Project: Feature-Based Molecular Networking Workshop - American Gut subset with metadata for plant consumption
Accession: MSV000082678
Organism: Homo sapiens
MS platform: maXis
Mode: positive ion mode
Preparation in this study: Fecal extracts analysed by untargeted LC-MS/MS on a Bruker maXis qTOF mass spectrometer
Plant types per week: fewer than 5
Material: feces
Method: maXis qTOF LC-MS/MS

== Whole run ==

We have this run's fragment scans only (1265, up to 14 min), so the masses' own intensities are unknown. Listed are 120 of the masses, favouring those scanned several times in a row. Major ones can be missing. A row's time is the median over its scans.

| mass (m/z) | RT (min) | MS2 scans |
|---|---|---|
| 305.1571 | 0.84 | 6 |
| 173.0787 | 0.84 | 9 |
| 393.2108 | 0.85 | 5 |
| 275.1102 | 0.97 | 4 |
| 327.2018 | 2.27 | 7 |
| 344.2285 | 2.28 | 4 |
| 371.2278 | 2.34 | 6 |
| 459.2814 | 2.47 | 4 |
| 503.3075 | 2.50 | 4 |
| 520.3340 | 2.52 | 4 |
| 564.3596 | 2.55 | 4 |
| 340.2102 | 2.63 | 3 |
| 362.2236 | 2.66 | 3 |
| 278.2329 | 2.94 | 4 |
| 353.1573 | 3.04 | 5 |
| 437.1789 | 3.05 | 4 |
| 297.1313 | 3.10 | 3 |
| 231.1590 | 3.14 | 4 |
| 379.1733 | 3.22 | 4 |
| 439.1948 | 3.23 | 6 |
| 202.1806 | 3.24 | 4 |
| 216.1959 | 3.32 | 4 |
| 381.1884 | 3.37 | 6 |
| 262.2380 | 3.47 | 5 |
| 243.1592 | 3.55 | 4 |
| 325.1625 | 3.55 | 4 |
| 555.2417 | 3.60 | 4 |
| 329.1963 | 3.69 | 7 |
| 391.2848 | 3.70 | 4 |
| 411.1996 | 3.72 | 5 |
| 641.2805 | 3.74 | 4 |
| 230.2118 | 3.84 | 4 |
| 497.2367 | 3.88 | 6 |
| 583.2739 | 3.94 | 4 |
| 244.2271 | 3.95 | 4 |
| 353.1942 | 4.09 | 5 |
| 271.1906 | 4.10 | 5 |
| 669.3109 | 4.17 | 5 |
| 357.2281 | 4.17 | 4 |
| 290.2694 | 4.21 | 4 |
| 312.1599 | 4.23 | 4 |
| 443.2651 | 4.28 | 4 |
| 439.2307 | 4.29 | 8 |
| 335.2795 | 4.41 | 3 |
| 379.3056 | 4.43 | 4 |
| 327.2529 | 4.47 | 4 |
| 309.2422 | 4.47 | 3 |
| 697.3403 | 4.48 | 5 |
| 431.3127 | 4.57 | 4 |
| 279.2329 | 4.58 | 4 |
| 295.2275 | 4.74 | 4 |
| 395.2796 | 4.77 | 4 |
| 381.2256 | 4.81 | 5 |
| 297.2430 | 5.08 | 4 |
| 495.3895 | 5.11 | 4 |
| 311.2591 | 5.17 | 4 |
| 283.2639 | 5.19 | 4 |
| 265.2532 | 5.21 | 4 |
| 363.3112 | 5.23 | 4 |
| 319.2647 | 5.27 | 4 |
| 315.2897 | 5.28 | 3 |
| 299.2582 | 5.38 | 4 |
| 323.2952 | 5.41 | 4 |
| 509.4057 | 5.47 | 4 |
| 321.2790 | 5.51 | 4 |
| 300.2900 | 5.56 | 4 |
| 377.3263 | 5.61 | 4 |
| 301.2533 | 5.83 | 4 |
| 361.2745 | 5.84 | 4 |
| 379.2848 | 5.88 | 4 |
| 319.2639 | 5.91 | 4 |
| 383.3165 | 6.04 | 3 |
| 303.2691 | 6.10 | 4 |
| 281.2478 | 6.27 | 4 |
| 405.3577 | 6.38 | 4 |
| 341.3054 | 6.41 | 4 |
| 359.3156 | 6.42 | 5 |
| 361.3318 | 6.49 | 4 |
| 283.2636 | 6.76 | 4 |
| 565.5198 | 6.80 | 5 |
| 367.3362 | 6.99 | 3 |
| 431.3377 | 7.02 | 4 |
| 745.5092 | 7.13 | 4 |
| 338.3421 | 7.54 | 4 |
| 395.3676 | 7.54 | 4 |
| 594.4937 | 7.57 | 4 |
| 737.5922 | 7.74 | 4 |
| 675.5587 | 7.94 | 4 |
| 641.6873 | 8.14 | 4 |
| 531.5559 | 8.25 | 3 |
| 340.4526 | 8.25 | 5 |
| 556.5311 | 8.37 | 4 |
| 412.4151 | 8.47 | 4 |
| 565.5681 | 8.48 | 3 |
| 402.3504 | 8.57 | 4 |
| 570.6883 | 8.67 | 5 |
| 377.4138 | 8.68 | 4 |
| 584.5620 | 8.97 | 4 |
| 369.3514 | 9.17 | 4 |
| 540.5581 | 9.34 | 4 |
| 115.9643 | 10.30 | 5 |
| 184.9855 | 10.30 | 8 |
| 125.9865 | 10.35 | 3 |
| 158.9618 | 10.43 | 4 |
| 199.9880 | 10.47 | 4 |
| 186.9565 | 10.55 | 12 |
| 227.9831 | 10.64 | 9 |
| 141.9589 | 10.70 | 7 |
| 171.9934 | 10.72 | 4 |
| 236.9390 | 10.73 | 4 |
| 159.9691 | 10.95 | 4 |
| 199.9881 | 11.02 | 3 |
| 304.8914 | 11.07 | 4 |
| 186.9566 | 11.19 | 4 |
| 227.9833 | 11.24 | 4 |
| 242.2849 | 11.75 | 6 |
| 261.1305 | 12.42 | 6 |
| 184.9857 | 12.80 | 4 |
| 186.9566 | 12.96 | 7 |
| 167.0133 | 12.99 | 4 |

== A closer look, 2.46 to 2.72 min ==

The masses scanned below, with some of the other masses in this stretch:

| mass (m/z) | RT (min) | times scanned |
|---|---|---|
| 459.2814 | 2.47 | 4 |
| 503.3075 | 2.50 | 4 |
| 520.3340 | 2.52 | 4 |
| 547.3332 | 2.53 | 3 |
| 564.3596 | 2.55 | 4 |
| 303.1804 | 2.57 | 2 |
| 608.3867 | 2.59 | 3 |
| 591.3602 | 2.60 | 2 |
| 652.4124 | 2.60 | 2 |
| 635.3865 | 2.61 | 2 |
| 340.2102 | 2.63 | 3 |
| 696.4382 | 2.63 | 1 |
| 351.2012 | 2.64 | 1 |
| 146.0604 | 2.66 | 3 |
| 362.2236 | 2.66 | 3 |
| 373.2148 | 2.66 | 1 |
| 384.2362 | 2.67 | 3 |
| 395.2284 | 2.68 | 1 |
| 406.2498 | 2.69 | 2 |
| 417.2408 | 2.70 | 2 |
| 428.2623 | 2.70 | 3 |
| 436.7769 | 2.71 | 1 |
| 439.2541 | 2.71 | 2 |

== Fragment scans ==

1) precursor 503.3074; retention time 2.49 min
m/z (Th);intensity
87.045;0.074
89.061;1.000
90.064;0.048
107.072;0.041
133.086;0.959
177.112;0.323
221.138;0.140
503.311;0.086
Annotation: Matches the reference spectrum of undecaethylene glycol. Formula C22H46O12, ion [M+H]+, structure OCCOCCOCCOCCOCCOCCOCCOCCOCCOCCOCCO. No standard was run, so an isomer is possible. Class: Organic oxygen compounds > Organooxygen compounds.
Peak assignments: 503.311 C22H47O12+ (precursor) | 221.138 C10H21O5+ | 177.112 C8H17O4+ | 133.086 C6H13O3+ | 107.072 C4H11O3+ | 89.061 C4H9O2+ | 87.045 C4H7O2+

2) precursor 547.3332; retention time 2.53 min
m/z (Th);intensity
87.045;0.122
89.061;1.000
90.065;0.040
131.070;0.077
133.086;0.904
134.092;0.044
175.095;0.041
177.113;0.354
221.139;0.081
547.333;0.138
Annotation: Likely dodecaethylene glycol, OCCOCCOCCOCCOCCOCCOCCOCCOCCOCCOCCOCCO (C24H50O13, [M+H]+). Class: Organooxygen compounds.
Peak assignments: 547.333 C24H51O13+ (precursor) | 221.139 C10H21O5+ | 177.113 C8H17O4+ | 133.086 C6H13O3+ | 131.070 C6H11O3+ | 89.061 C4H9O2+ | 87.045 C4H7O2+
Ranked candidates for C24H50O13 [M+H]+: dodecaethylene glycol, OCCOCCOCCOCCOCCOCCOCCOCCOCCOCCOCCOCCO, p=71% | other, p=29%

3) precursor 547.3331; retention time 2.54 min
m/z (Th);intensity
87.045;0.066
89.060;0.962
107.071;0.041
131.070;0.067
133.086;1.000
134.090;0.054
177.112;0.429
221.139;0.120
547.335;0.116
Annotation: Ion formula C24H51O13+; adduct and structure open. Class: Organooxygen compounds.
Peak assignments: 547.335 C24H51O13+ (precursor) | 221.139 C10H21O5+ | 177.112 C8H17O4+ | 133.086 C6H13O3+ | 131.070 C6H11O3+ | 107.071 C4H11O3+ | 89.060 C4H9O2+ | 87.045 C4H7O2+

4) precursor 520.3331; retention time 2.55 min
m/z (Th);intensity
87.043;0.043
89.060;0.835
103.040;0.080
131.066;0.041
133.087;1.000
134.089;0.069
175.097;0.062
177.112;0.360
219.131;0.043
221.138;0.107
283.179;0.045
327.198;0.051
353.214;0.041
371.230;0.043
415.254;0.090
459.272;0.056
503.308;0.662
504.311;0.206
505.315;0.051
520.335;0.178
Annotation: Appears at about the same time as scan 1, and the two masses fit one molecule, C22H46O12, as [M+H]+ there and [M+NH4]+ here. Tentative: undecaethylene glycol (C22H46O12, [M+NH4]+), OCCOCCOCCOCCOCCOCCOCCOCCOCCOCCOCCO, or a close isomer. Compound class: Organic oxygen compounds > Organooxygen compounds.
Peak assignments: 520.335 C22H50NO12+ (precursor) | 503.308 C22H47O12+ loss of NH3 | 221.138 C10H21O5+ | 177.112 C8H17O4+ | 175.097 C8H15O4+ | 133.087 C6H13O3+ | 89.060 C4H9O2+ | 87.043 C4H7O2+

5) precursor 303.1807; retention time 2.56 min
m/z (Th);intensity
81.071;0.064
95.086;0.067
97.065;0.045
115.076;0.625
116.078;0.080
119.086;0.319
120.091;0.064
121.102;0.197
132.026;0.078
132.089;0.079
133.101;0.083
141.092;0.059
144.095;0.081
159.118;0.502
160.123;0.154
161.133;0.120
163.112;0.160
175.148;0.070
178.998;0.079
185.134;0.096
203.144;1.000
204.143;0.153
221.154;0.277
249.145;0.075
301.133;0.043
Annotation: Likely formula C15H26O6 ([M+H]+, ion C15H27O6+).
Peak assignments: 221.154 C14H21O2+ | 203.144 C14H19O+ | 185.134 C14H17+ | 175.148 C13H19+ | 163.112 C11H15O+ | 161.133 C12H17+ | 159.118 C12H15+ | 141.092 C8H13O2+ | 133.101 C10H13+ | 121.102 C9H13+ | 119.086 C9H11+ | 115.076 C6H11O2+ | 97.065 C6H9O+ | 95.086 C7H11+

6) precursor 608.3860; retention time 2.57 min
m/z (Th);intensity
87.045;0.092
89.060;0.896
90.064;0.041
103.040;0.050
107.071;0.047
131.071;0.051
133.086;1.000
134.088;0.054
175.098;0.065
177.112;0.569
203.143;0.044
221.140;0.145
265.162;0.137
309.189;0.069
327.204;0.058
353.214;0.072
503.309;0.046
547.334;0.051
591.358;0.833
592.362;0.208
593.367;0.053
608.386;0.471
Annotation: Formula C26H54O14, ion [M+NH4]+. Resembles HO-PEG13-OH (OCCOCCOCCOCCOCCOCCOCCOCCOCCOCCOCCOCCOCCO) but not peak for peak; possibly an isomer.
Peak assignments: 608.386 C26H58NO14+ (precursor) | 221.140 C10H21O5+ | 177.112 C8H17O4+ | 133.086 C6H13O3+ | 89.060 C4H9O2+ | 87.045 C4H7O2+

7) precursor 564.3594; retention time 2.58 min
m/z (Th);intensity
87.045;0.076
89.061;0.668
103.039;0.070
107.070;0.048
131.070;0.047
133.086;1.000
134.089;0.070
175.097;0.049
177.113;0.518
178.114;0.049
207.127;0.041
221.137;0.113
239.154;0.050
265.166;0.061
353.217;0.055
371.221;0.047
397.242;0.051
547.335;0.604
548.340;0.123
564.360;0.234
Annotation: Elutes with scan 2, and together they fit one molecule, C24H50O13, as [M+H]+ there and [M+NH4]+ here. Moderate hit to dodecaethylene glycol, OCCOCCOCCOCCOCCOCCOCCOCCOCCOCCOCCOCCO; C24H50O13 as [M+NH4]+. The formula is firmer than the structure. Class: Organooxygen compounds.
Peak assignments: 564.360 C24H54NO13+ (precursor) | 547.335 C24H51O13+ loss of NH3 | 265.166 C12H25O6+ | 177.113 C8H17O4+ | 175.097 C8H15O4+ | 133.086 C6H13O3+ | 131.070 C6H11O3+ | 89.061 C4H9O2+ | 87.045 C4H7O2+

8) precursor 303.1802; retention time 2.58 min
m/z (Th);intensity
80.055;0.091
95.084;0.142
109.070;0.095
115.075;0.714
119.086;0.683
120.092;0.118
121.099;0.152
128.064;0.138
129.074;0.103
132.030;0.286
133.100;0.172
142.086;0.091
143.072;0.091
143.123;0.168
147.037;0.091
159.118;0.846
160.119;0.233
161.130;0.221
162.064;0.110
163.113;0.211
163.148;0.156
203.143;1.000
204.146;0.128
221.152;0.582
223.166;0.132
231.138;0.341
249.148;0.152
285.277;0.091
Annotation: Ion formula C15H27O6+; adduct and structure open.
Peak assignments: 249.148 C15H21O3+ loss of 3 H2O | 231.138 C15H19O2+ | 203.143 C14H19O+ | 163.148 C12H19+ | 163.113 C11H15O+ | 159.118 C12H15+ | 119.086 C9H11+ | 115.075 C6H11O2+

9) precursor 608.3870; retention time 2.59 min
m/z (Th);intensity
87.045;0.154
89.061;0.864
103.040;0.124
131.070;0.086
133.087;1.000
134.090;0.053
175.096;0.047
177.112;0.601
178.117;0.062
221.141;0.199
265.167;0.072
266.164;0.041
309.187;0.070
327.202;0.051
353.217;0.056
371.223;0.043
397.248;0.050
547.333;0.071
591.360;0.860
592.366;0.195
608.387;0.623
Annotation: Tentatively HO-PEG13-OH, OCCOCCOCCOCCOCCOCCOCCOCCOCCOCCOCCOCCOCCO (C26H54O14, [M+NH4]+). Class: Organooxygen compounds.
Peak assignments: 608.387 C26H58NO14+ (precursor) | 591.360 C26H55O14+ loss of NH3 | 547.333 C24H51O13+ loss of C2H7NO | 327.202 C14H31O8+ | 309.187 C21H25O2+ | 265.167 C12H25O6+ | 221.141 C10H21O5+ | 177.112 C8H17O4+ | 175.096 C8H15O4+ | 133.087 C6H13O3+ | 131.070 C6H11O3+ | 103.040 C4H7O3+ | 89.061 C4H9O2+ | 87.045 C4H7O2+
Ranked candidates for C26H54O14 [M+NH4]+: HO-PEG13-OH, OCCOCCOCCOCCOCCOCCOCCOCCOCCOCCOCCOCCOCCO, p=64% | other, p=36%

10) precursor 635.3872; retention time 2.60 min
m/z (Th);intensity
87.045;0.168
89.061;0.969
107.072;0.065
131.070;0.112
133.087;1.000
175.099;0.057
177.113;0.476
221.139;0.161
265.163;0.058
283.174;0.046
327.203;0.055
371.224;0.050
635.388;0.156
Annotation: Likely HO-PEG14-OH, OCCOCCOCCOCCOCCOCCOCCOCCOCCOCCOCCOCCOCCOCCO (C28H58O15, [M+H]+). Class: Organooxygen compounds.
Peak assignments: 635.388 C28H59O15+ (precursor) | 327.203 C14H31O8+ | 283.174 C12H27O7+ | 221.139 C10H21O5+ | 177.113 C8H17O4+ | 133.087 C6H13O3+ | 131.070 C6H11O3+ | 89.061 C4H9O2+ | 87.045 C4H7O2+
Ranked candidates for C28H58O15 [M+H]+: HO-PEG14-OH, OCCOCCOCCOCCOCCOCCOCCOCCOCCOCCOCCOCCOCCOCCO, p=80% | other, p=20%

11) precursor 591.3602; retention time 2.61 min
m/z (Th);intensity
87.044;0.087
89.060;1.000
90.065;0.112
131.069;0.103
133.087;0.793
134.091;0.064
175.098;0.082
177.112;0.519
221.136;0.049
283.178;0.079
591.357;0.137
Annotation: Elutes with scan 6, and the two masses fit one molecule, C26H54O14, as [M+NH4]+ there and [M+H]+ here. Tentative: HO-PEG13-OH (C26H54O14, [M+H]+), C(COCCOCCO)OCCOCCOCCOCCOCCOCCOCCOCCOCCOCCO, or a close isomer.
Peak assignments: 591.357 C26H55O14+ (precursor) | 177.112 C8H17O4+ | 175.098 C8H15O4+ | 133.087 C6H13O3+ | 89.060 C4H9O2+ | 87.044 C4H7O2+

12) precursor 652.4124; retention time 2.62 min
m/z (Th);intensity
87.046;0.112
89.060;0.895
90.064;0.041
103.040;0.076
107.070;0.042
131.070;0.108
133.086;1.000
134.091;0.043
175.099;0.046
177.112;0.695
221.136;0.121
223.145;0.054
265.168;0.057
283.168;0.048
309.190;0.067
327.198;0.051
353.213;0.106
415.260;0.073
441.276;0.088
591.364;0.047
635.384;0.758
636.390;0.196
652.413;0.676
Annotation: Comes out with scan 10, and the two masses fit one molecule, C28H58O15, as [M+H]+ there and [M+NH4]+ here. C28H58O15, [M+NH4]+: HO-PEG14-OH or an isomer (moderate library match). OCCOCCOCCOCCOCCOCCOCCOCCOCCOCCOCCOCCOCCOCCO.
Peak assignments: 652.413 C28H62NO15+ (precursor) | 353.213 C23H29O3+ | 177.112 C8H17O4+ | 133.086 C6H13O3+ | 131.070 C6H11O3+ | 89.060 C4H9O2+

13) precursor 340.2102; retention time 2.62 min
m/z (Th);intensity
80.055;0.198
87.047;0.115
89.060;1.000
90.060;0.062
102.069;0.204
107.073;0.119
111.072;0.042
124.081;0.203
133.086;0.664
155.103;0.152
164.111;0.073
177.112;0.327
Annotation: Small ions: 89.060 C4H9O2+. Candidate ion formulas, none certain: C18H30NO5+, score 0.11. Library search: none.

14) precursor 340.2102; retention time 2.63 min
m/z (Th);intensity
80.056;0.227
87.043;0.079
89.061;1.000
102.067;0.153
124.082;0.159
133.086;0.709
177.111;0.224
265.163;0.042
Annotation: Small ions: 89.061 C4H9O2+. Candidate ion formulas, none certain: C18H30NO5+, score 0.10. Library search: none.

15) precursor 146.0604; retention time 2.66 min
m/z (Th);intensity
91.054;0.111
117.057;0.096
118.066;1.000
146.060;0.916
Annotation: Ion formula C9H8NO+; adduct and structure open.
Peak assignments: 146.060 C9H8NO+ (precursor) | 118.066 C8H8N+ loss of CO | 91.054 C7H7+ loss of C2HNO

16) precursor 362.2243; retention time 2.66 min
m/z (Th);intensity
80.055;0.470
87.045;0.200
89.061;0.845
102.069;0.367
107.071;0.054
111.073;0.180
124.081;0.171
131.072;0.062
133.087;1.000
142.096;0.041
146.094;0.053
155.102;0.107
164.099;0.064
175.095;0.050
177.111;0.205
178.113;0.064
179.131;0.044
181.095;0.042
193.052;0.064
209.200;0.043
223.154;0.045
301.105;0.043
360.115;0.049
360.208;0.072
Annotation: Small ions: 107.071 C4H11O3+, 89.061 C4H9O2+, 87.045 C4H7O2+. No formula scored well. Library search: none.

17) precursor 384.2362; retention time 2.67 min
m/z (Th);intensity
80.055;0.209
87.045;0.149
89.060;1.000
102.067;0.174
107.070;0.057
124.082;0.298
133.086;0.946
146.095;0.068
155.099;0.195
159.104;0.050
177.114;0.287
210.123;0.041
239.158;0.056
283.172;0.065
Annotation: Small ions: 107.070 C4H11O3+, 89.060 C4H9O2+, 87.045 C4H7O2+. No formula scored well. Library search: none.

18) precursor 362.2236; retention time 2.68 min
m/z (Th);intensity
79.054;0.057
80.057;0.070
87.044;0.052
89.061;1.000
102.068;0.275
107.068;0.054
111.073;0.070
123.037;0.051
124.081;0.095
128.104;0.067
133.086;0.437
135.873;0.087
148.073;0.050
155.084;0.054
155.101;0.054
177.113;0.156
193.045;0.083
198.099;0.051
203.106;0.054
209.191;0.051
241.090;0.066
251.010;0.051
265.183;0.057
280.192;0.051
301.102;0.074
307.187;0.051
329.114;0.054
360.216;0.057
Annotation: Small ions: 89.061 C4H9O2+, 87.044 C4H7O2+. No formula scored well. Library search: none.

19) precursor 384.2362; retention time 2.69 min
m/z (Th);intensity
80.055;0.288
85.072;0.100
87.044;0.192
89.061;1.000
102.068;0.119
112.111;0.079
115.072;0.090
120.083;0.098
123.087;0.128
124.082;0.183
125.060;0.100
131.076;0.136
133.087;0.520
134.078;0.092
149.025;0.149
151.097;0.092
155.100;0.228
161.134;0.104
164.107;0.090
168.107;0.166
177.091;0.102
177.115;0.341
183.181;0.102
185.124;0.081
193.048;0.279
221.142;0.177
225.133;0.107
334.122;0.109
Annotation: Small ions: 161.134 C12H17+, 89.061 C4H9O2+, 87.044 C4H7O2+. No formula scored well. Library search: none.

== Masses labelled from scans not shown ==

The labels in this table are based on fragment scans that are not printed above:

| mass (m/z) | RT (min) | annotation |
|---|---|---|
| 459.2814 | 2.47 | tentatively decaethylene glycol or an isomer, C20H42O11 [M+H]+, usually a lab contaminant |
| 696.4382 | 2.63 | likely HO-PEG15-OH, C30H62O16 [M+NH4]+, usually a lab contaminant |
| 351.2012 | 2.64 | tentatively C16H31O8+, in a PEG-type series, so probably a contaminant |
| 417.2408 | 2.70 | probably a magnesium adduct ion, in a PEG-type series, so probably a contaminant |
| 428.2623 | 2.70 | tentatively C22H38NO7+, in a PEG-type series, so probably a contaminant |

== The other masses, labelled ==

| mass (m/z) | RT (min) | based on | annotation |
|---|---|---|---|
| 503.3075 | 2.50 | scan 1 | putatively undecaethylene glycol, C22H46O12 [M+H]+, usually a lab contaminant |
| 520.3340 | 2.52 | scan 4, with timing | probably [M+NH4]+ of the molecule that gives 503.3075 (putatively undecaethylene glycol), usually a lab contaminant |
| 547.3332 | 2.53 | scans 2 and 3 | likely dodecaethylene glycol, C24H50O13 [M+H]+, usually a lab contaminant |
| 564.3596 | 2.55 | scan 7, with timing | probably [M+NH4]+ of the molecule that gives 547.3332 (likely dodecaethylene glycol), usually a lab contaminant |
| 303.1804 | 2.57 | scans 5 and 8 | probably C15H26O6 [M+H]+ |
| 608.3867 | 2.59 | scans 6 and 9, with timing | probably [M+NH4]+ of the molecule that gives 591.3602 (tentatively HO-PEG13-OH or an isomer), usually a lab contaminant |
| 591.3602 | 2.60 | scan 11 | tentatively HO-PEG13-OH or an isomer, C26H54O14 [M+H]+, usually a lab contaminant |
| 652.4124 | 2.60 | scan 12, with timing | probably [M+NH4]+ of the molecule that gives 635.3865 (likely HO-PEG14-OH), usually a lab contaminant |
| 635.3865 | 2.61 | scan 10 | likely HO-PEG14-OH, C28H58O15 [M+H]+, usually a lab contaminant |
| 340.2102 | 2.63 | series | probably an ethoxylated polymer, in a series with steps of C2H4O |
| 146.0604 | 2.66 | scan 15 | C9H8NO+ |
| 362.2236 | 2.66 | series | probably an ethoxylated polymer, in a series with steps of C2H4O |
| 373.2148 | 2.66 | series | probably an ethoxylated polymer, in a series with steps of C2H4O |
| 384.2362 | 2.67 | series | probably an ethoxylated polymer, in a series with steps of C2H4O |
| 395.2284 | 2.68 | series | probably an ethoxylated polymer, in a series with steps of C2H4O |
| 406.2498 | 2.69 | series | probably an ethoxylated polymer, in a series with steps of C2H4O |
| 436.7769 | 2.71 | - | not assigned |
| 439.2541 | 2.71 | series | probably an ethoxylated polymer, in a series with steps of C2H4O |

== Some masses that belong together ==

- At 2.50 min, 2 masses probably come from one molecule, putatively undecaethylene glycol (C22H46O12), usually a lab contaminant: 503.3075 [M+H]+ and 520.3340 [M+NH4]+.
- At 2.53 min, 2 masses probably come from one molecule, likely dodecaethylene glycol (C24H50O13), usually a lab contaminant: 547.3332 [M+H]+ and 564.3596 [M+NH4]+.
- At 2.60 min, 2 masses probably come from one molecule, tentatively HO-PEG13-OH or an isomer (C26H54O14), usually a lab contaminant: 591.3602 [M+H]+ and 608.3867 [M+NH4]+.
- At 2.61 min, 2 masses probably come from one molecule, likely HO-PEG14-OH (C28H58O15), usually a lab contaminant: 635.3865 [M+H]+ and 652.4124 [M+NH4]+.